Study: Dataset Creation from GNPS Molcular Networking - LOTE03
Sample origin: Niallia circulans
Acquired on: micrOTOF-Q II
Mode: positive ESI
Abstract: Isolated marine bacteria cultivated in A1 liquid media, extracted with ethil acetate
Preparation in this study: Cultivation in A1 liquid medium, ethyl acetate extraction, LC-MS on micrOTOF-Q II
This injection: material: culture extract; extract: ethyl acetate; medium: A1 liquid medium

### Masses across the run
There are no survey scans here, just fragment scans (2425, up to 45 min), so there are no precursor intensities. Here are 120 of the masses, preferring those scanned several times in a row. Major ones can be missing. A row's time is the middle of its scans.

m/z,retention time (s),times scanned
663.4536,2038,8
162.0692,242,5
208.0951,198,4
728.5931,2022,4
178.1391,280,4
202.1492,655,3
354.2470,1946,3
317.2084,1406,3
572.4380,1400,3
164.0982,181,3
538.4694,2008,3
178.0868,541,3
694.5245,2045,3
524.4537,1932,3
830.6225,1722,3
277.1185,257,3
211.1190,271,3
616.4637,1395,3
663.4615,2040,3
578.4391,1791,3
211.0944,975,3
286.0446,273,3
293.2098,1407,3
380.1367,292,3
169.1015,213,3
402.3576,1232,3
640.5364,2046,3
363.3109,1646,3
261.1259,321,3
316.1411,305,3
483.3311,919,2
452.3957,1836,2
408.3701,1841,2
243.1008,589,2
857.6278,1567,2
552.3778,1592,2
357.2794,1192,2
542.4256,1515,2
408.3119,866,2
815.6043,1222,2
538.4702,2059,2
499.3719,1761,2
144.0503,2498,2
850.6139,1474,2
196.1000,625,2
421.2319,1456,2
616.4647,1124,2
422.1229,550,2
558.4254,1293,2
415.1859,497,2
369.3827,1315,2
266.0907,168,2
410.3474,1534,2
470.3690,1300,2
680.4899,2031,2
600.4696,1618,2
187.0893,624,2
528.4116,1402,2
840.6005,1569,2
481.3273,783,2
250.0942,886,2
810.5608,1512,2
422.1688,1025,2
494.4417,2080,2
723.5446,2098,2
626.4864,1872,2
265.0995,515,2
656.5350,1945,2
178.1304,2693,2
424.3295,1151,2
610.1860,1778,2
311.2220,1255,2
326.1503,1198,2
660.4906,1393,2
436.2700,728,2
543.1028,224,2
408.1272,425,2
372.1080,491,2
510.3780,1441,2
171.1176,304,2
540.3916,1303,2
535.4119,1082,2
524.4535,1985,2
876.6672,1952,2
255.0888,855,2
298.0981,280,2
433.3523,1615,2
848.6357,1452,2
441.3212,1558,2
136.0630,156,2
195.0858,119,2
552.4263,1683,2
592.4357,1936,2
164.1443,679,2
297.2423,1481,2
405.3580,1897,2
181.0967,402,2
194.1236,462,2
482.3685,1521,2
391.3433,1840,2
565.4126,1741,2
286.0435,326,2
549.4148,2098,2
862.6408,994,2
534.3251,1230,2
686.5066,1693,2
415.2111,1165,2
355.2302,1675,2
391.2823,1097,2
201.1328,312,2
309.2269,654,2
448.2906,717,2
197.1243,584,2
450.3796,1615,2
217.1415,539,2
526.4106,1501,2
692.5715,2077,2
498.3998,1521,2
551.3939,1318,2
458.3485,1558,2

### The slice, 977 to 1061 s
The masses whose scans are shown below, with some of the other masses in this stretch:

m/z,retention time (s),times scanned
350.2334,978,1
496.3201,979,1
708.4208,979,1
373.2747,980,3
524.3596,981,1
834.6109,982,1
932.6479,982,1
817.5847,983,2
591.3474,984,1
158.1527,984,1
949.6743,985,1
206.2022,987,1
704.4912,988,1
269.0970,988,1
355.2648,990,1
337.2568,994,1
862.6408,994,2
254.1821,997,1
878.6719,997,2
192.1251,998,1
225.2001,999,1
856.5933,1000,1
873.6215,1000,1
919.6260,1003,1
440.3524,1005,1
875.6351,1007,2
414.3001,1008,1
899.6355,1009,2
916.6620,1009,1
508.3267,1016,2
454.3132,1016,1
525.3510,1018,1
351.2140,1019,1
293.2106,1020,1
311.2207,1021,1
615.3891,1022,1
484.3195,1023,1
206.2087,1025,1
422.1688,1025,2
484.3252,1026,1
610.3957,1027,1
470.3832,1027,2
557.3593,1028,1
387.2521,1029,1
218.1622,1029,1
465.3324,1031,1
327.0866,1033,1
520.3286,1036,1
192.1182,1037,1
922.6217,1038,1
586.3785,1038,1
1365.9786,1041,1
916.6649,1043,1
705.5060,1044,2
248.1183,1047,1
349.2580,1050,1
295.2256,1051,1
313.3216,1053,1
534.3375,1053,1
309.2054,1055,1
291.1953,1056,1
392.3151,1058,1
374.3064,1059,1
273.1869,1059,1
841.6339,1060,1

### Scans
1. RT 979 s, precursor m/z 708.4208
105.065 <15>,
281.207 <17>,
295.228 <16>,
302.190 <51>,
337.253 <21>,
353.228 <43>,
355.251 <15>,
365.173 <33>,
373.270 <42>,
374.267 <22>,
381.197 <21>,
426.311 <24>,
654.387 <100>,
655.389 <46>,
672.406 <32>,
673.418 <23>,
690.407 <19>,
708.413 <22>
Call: Precursor loses H2O to 690.407, 3 H2O to 654.387. Low-mass fragments fit 105.065 C3H9N2O2+. No confident formula. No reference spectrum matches.

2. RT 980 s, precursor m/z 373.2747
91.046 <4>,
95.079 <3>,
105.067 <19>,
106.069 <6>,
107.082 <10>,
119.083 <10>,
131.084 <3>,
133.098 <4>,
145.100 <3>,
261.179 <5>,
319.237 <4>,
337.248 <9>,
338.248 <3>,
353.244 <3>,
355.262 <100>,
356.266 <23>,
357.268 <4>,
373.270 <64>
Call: No confident formula. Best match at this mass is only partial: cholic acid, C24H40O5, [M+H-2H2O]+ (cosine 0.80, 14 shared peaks).

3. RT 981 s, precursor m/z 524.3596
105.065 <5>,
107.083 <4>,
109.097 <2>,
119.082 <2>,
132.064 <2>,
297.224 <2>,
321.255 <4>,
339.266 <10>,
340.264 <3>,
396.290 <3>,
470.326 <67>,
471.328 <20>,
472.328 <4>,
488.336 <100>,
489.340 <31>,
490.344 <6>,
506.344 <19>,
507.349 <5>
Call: C29H50NO7+; most likely C29H49NO7 as [M+H]+. No structure assigned. Estimated probability 0.90.
Possible structures for C29H49NO7 [M+H]+ (probability):
CC(CCC(=O)NCC(=O)OCC(O)CO)C1CCC2C3CCC4CC(O)CCC4(C)C3CC(O)C12C (in silico) (0.21)
other (0.79)
Peak assignments:
488.336: C29H46NO5+ (loss of 2 H2O)
470.326: C29H44NO4+ (loss of 3 H2O)

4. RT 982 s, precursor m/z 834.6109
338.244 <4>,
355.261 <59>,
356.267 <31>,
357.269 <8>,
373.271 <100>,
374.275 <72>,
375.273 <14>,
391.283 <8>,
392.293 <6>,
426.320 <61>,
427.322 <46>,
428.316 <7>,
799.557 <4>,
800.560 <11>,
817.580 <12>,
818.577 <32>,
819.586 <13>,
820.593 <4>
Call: Composition C48H84NO10+; not identified further. Estimated probability 0.97. Likely class: Steroids and steroid derivatives.
Peak assignments:
818.577: C47H80NO10+ (loss of CH4)
817.580: C48H81O10+ (loss of NH3)
428.316: C27H42NO3+
427.322: C28H43O3+
426.320: C24H44NO5+
391.283: C24H39O4+
375.273: C20H39O6+
355.261: C24H35O2+

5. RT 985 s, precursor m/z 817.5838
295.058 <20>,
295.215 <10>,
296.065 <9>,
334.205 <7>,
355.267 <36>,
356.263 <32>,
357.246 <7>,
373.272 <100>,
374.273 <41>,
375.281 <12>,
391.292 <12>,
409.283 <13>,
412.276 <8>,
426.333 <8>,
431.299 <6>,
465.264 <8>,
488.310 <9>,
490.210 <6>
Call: Composition C48H81O10+; not identified further. Some main peaks are unassigned, so the spectrum may be mixed.

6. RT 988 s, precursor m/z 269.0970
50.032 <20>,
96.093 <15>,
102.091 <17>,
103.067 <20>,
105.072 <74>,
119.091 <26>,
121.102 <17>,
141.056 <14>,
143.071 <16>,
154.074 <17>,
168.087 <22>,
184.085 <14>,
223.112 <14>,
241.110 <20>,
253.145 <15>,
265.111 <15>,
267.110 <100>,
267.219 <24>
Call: Low-mass fragments fit 143.071 C7H11O3+, 121.102 C9H13+. No confident formula. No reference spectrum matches.

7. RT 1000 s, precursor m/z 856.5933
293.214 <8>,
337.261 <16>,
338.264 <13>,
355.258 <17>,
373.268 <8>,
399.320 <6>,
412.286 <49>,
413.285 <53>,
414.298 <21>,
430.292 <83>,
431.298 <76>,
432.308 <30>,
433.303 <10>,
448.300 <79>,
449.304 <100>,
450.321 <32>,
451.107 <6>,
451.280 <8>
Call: Ion formula probably C50H82NO10+. Estimated probability 0.66. Likely class: Steroids and steroid derivatives.
Possible structures for C50H81NO10 [M+H]+ (probability):
CC(CCC(=O)OC1CCC2(C)C(C1)CC(O)C1C2CC(O)C2(C)C(C(C)CCC(=O)NCC(=O)O)CCC12)C1CCC2C3C(O)CC4CC(O)CCC4(C)C3CC(O)C12C (0.19)
CC(CCC(=O)NCC(=O)OC1CCC2(C)C(C1)CC(O)C1C2CC(O)C2(C)C(C(C)CCC(=O)O)CCC12)C1CCC2C3C(O)CC4CC(O)CCC4(C)C3CC(O)C12C (0.14)
other (0.67)
Peak assignments:
450.321: C26H44NO5+
449.304: C30H41O3+
448.300: C33H38N+
413.285: C30H37O+
412.286: C26H38NO3+

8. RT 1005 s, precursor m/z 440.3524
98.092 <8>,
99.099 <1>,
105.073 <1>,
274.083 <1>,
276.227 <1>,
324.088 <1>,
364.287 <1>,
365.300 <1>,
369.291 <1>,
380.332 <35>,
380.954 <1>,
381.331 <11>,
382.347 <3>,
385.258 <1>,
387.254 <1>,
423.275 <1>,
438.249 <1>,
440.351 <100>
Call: C29H46NO2+; most likely C29H45NO2 as [M+H]+. No structure assigned. Estimated probability 0.96.
Possible structures for C29H45NO2 [M+H]+ (probability):
CC(=O)OC1CCC2(C)C(=CCC3C2CCC2(C)C3CC3C2C(C)C2CCC(C)CN23)C1 (0.10)
CC(=O)OC1CC2C3CC=C4CC=CCC4(C)C3CCC2(C)C1C(C)C1CCC(C)CN1 (in silico) (0.03)
other (0.87)
Peak assignments:
440.351: C29H46NO2+ (precursor)
382.347: C27H44N+ (loss of C2H2O2)
380.332: C27H42N+ (loss of C2H4O2)

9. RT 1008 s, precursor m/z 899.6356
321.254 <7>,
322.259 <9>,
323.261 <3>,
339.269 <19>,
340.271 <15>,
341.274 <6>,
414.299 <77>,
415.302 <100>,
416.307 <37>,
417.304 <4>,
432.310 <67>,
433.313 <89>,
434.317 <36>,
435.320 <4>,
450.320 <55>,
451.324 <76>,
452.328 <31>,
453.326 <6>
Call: Composition C52H87N2O10+; not identified further. Estimated probability 1.00.
Peak assignments:
450.320: C26H44NO5+
433.313: C30H41O2+
432.310: C26H42NO4+
415.302: C30H39O+
414.299: C26H40NO3+
339.269: C24H35O+
322.259: C16H36NO5+
321.254: C19H33N2O2+

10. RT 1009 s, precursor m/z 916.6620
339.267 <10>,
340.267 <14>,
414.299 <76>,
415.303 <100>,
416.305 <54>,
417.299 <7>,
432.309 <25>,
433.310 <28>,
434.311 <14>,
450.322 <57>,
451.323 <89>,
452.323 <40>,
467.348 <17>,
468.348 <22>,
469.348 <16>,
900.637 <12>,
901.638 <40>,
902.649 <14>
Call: Composition C52H90N3O10+; not identified further. Another ion of the same compound would help confirm this. Estimated probability 0.98.
Peak assignments:
902.649: C51H88N3O10+ (loss of CH2)
900.637: C51H86N3O10+ (loss of CH4)
468.348: C30H46NO3+
467.348: C26H47N2O5+
452.323: C22H46NO8+
451.323: C30H43O3+
450.322: C26H44NO5+
434.311: C22H44NO7+
433.310: C30H41O2+
416.305: C28H38N3+
415.303: C30H39O+

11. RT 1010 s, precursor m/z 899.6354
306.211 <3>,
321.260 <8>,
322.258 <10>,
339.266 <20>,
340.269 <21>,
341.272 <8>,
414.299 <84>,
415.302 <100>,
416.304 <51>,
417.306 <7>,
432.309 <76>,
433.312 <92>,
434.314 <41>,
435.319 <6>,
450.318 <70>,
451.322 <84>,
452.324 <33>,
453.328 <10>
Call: Composition C52H87N2O10+; not identified further. Estimated probability 1.00. Likely class: Steroids and steroid derivatives.
Peak assignments:
451.322: C30H43O3+
450.318: C33H40N+
433.312: C30H41O2+
415.302: C30H39O+
339.266: C19H35N2O3+
322.258: C16H36NO5+
321.260: C24H33+

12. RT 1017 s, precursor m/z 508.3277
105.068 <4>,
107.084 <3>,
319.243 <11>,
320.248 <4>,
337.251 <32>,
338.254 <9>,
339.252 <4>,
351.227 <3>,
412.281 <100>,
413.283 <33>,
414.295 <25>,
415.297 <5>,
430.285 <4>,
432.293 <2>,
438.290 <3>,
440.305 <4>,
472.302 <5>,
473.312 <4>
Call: Composition C28H46NO7+; not identified further. Estimated probability 0.94. Likely class: Steroids and steroid derivatives.
Peak assignments:
440.305: C24H42NO6+ (loss of C4H4O)
339.252: C20H35O4+ (loss of C8H11NO3)

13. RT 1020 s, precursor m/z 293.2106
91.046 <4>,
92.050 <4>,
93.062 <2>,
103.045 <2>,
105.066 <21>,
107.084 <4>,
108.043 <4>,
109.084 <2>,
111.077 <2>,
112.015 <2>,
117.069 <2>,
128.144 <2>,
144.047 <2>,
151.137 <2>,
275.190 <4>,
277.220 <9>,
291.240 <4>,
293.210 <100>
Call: Ion formula probably C18H29O3+. Another ion of the same compound would help confirm this.

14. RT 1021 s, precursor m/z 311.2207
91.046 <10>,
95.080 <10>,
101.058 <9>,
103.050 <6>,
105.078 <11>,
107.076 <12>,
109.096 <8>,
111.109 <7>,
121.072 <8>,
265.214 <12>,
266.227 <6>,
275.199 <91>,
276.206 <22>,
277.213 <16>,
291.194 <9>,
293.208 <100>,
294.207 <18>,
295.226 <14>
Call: C18H31O4+; most likely C18H30O4 as [M+H]+. No structure assigned.

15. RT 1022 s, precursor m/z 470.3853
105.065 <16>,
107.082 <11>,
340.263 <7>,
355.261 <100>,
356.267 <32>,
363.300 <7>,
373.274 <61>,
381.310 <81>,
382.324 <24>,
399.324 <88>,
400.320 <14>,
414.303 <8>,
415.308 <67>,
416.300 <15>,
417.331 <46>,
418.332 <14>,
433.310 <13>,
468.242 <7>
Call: C27H52NO5+; most likely C27H48O5 as [M+NH4]+. No structure assigned. Some main peaks are unassigned, so the spectrum may be mixed.

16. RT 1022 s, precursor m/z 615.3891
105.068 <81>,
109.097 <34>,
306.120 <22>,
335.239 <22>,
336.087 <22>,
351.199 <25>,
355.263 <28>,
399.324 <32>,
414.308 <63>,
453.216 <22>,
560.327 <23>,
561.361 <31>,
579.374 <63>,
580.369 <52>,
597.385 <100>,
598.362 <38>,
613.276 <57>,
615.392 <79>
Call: Ion formula probably C36H55O8+.

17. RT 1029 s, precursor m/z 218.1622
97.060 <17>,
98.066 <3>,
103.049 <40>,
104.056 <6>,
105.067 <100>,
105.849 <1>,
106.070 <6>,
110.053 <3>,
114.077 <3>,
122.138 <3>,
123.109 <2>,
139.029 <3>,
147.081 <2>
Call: Low-mass fragments fit 103.049 C3H7N2O2+. Tentative formulas, best first: C8H20N5O2+ 0.13. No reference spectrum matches.

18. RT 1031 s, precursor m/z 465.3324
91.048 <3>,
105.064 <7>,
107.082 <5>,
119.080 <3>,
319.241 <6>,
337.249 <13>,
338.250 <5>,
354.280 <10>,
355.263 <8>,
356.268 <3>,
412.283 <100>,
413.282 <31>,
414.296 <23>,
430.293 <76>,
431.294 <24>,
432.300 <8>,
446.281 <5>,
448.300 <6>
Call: C26H45N2O5+; most likely C26H41NO5 as [M+NH4]+. No structure assigned. Estimated probability 0.96.
Peak assignments:
430.293: C26H40NO4+ (loss of H2O + NH3)
413.282: C25H37N2O3+
412.283: C26H38NO3+ (loss of 2 H2O + NH3)
355.263: C24H35O2+
354.280: C24H36NO+
337.249: C19H33N2O3+ (loss of C7H12O2)
107.082: C3H11N2O2+

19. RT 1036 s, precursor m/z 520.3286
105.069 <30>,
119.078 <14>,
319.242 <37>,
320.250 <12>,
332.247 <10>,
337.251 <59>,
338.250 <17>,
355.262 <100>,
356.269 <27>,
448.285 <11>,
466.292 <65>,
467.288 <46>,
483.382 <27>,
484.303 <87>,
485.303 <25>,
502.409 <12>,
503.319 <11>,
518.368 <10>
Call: Ion formula probably C29H46NO7+. Estimated probability 0.57.
Peak assignments:
484.303: C29H42NO5+ (loss of 2 H2O)
448.285: C29H38NO3+
355.262: C24H35O2+ (loss of C5H11NO5)
338.250: C23H32NO+ (loss of C6H14O6)
337.251: C24H33O+ (loss of C5H13NO6)

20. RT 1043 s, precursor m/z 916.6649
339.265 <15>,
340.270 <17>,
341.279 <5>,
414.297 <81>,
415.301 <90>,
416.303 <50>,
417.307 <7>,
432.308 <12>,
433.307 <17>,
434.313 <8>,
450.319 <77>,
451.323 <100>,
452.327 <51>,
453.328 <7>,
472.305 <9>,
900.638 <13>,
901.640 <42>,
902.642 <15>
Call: Composition C52H90N3O10+; not identified further. Another ion of the same compound would help confirm this. Estimated probability 0.96.
Peak assignments:
900.638: C51H86N3O10+ (loss of CH4)
452.327: C28H42N3O2+
451.323: C30H43O3+
416.303: C22H42NO6+
415.301: C30H39O+
414.297: C21H40N3O5+
341.279: C19H37N2O3+
339.265: C19H35N2O3+

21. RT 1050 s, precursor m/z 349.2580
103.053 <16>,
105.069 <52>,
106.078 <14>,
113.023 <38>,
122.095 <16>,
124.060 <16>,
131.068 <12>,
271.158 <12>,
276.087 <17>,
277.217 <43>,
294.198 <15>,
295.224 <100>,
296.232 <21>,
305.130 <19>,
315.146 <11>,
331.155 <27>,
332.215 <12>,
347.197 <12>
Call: Low-mass fragments fit 113.023 C5H5O3+. No confident formula. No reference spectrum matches.

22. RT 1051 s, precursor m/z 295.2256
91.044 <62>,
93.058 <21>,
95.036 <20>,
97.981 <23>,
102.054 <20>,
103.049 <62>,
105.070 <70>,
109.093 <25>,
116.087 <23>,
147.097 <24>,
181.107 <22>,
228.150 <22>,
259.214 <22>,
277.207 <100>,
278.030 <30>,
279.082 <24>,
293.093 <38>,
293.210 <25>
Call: Low-mass fragments fit 105.070 C8H9+. No confident formula. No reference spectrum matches.

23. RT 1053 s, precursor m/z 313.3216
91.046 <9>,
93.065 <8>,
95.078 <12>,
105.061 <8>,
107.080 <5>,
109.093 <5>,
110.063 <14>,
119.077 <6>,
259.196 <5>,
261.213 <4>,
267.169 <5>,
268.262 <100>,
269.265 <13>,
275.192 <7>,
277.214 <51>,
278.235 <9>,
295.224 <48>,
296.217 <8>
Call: Precursor loses C2H7N to 268.262. Low-mass fragments fit 107.080 C3H11N2O2+. No confident formula. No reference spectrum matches.

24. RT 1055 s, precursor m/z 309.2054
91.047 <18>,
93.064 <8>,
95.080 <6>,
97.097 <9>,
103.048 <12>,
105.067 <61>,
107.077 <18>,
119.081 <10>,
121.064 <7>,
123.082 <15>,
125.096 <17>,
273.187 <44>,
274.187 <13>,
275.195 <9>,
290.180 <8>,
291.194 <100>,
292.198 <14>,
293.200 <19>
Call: Ion formula probably C18H29O4+. Another ion of the same compound would help confirm this. Some main peaks are unassigned, so the spectrum may be mixed.

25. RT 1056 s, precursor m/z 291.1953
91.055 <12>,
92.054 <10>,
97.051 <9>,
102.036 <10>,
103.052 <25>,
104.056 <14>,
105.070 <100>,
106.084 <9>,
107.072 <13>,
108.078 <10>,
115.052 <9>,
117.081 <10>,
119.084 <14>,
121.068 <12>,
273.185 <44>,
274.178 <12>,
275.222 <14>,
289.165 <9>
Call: Precursor loses H2O to 273.185. Tentative formulas, best first: C18H27O3+ 0.86. Under C18H27O3+: assigned ions: 273.185 C18H25O2+, 105.070 C8H9+, 91.055 C7H7+. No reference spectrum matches.

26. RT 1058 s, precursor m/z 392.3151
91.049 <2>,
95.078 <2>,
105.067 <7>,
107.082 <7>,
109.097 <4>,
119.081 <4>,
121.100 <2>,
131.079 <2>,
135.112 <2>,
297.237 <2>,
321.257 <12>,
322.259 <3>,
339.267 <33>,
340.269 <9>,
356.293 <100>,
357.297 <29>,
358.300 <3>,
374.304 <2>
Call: C24H42NO3+; most likely C24H41NO3 as [M+H]+. No structure assigned. Estimated probability 0.98. Likely class: Steroids and steroid derivatives.
Possible structures for C24H41NO3 [M+H]+ (probability):
CC(CCC(N)=O)C1CCC2C3CCC4CC(O)CCC4(C)C3CC(O)C12C (0.15)
CC(CCC(N)=O)C1CCC2C3C(O)CC4CC(O)CCC4(C)C3CCC12C (0.11)
CC(CCC(N)=O)C1CCC2C3CC(O)C4CC(O)CCC4(C)C3CCC12C (in silico) (0.04)
other (0.70)
Peak assignments:
356.293: C24H38NO+ (loss of 2 H2O)
339.267: C24H35O+ (loss of 2 H2O + NH3)
321.257: C24H33+

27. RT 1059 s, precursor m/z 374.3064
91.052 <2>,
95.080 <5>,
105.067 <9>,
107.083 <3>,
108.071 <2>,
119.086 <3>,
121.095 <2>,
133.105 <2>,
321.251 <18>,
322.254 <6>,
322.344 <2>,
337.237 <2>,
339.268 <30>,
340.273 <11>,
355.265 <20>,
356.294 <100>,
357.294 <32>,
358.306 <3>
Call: Appears at about the same time as scan 26, and the two masses fit one molecule, C24H41NO3, as [M+H]+ there and [M+H-H2O]+ here. So this ion is probably C24H40NO2+.
Peak assignments:
356.294: C24H38NO+ (loss of H2O)
339.268: C24H35O+ (loss of H2O + NH3)

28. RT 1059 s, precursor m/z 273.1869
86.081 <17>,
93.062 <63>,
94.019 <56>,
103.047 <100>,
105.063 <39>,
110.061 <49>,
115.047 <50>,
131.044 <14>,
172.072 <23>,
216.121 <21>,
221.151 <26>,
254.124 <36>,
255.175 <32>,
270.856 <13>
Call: Precursor loses H2O to 255.175. No confident formula. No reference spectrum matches.

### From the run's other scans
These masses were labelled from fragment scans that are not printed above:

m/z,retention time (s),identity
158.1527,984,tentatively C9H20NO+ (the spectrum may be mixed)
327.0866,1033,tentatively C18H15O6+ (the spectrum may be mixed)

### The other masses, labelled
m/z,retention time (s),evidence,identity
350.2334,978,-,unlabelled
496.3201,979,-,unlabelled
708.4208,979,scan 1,unlabelled
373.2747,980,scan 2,unlabelled
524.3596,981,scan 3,probably C29H49NO7 [M+H]+
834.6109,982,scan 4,C48H84NO10+
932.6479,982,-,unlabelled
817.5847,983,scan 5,probably C48H81O10+ (the spectrum may be mixed)
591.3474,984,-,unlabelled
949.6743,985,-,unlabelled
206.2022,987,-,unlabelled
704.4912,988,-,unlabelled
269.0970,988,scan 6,unlabelled
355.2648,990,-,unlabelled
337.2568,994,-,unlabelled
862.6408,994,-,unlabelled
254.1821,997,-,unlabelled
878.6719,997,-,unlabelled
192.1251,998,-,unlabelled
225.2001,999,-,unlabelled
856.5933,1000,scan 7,tentatively C50H82NO10+
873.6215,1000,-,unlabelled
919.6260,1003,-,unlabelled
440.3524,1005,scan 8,probably C29H45NO2 [M+H]+
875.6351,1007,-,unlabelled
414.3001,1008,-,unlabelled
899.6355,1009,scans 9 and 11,C52H87N2O10+
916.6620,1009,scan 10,probably C52H90N3O10+
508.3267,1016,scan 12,C28H46NO7+
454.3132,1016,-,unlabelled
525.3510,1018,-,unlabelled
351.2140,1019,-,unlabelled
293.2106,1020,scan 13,tentatively C18H29O3+
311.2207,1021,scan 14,probably C18H30O4 [M+H]+
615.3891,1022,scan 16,tentatively C36H55O8+
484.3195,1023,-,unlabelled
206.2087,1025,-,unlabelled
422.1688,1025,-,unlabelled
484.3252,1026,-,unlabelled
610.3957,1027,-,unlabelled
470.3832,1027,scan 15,probably C27H48O5 [M+NH4]+ (the spectrum may be mixed)
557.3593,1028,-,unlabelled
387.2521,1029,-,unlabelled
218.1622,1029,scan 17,unlabelled
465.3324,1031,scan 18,probably C26H41NO5 [M+NH4]+
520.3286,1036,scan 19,tentatively C29H46NO7+
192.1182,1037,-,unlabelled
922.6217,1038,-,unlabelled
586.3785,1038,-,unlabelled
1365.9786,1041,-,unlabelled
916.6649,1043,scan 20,probably C52H90N3O10+
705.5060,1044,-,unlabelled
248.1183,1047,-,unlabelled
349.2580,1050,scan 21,unlabelled
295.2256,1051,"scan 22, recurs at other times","unlabelled (perhaps background, or a peak's tail)"
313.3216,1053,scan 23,unlabelled
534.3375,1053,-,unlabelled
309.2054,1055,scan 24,tentatively C18H29O4+ (the spectrum may be mixed)
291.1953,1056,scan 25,unlabelled
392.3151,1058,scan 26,probably C24H41NO3 [M+H]+
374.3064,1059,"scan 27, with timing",probably [M+H-H2O]+ of the molecule that gives 392.3151 (C24H41NO3)
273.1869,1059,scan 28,unlabelled
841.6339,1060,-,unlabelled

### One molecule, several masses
- At 1058 s, 2 masses probably come from one molecule, C24H41NO3: 392.3151 [M+H]+ and 374.3064 [M+H-H2O]+.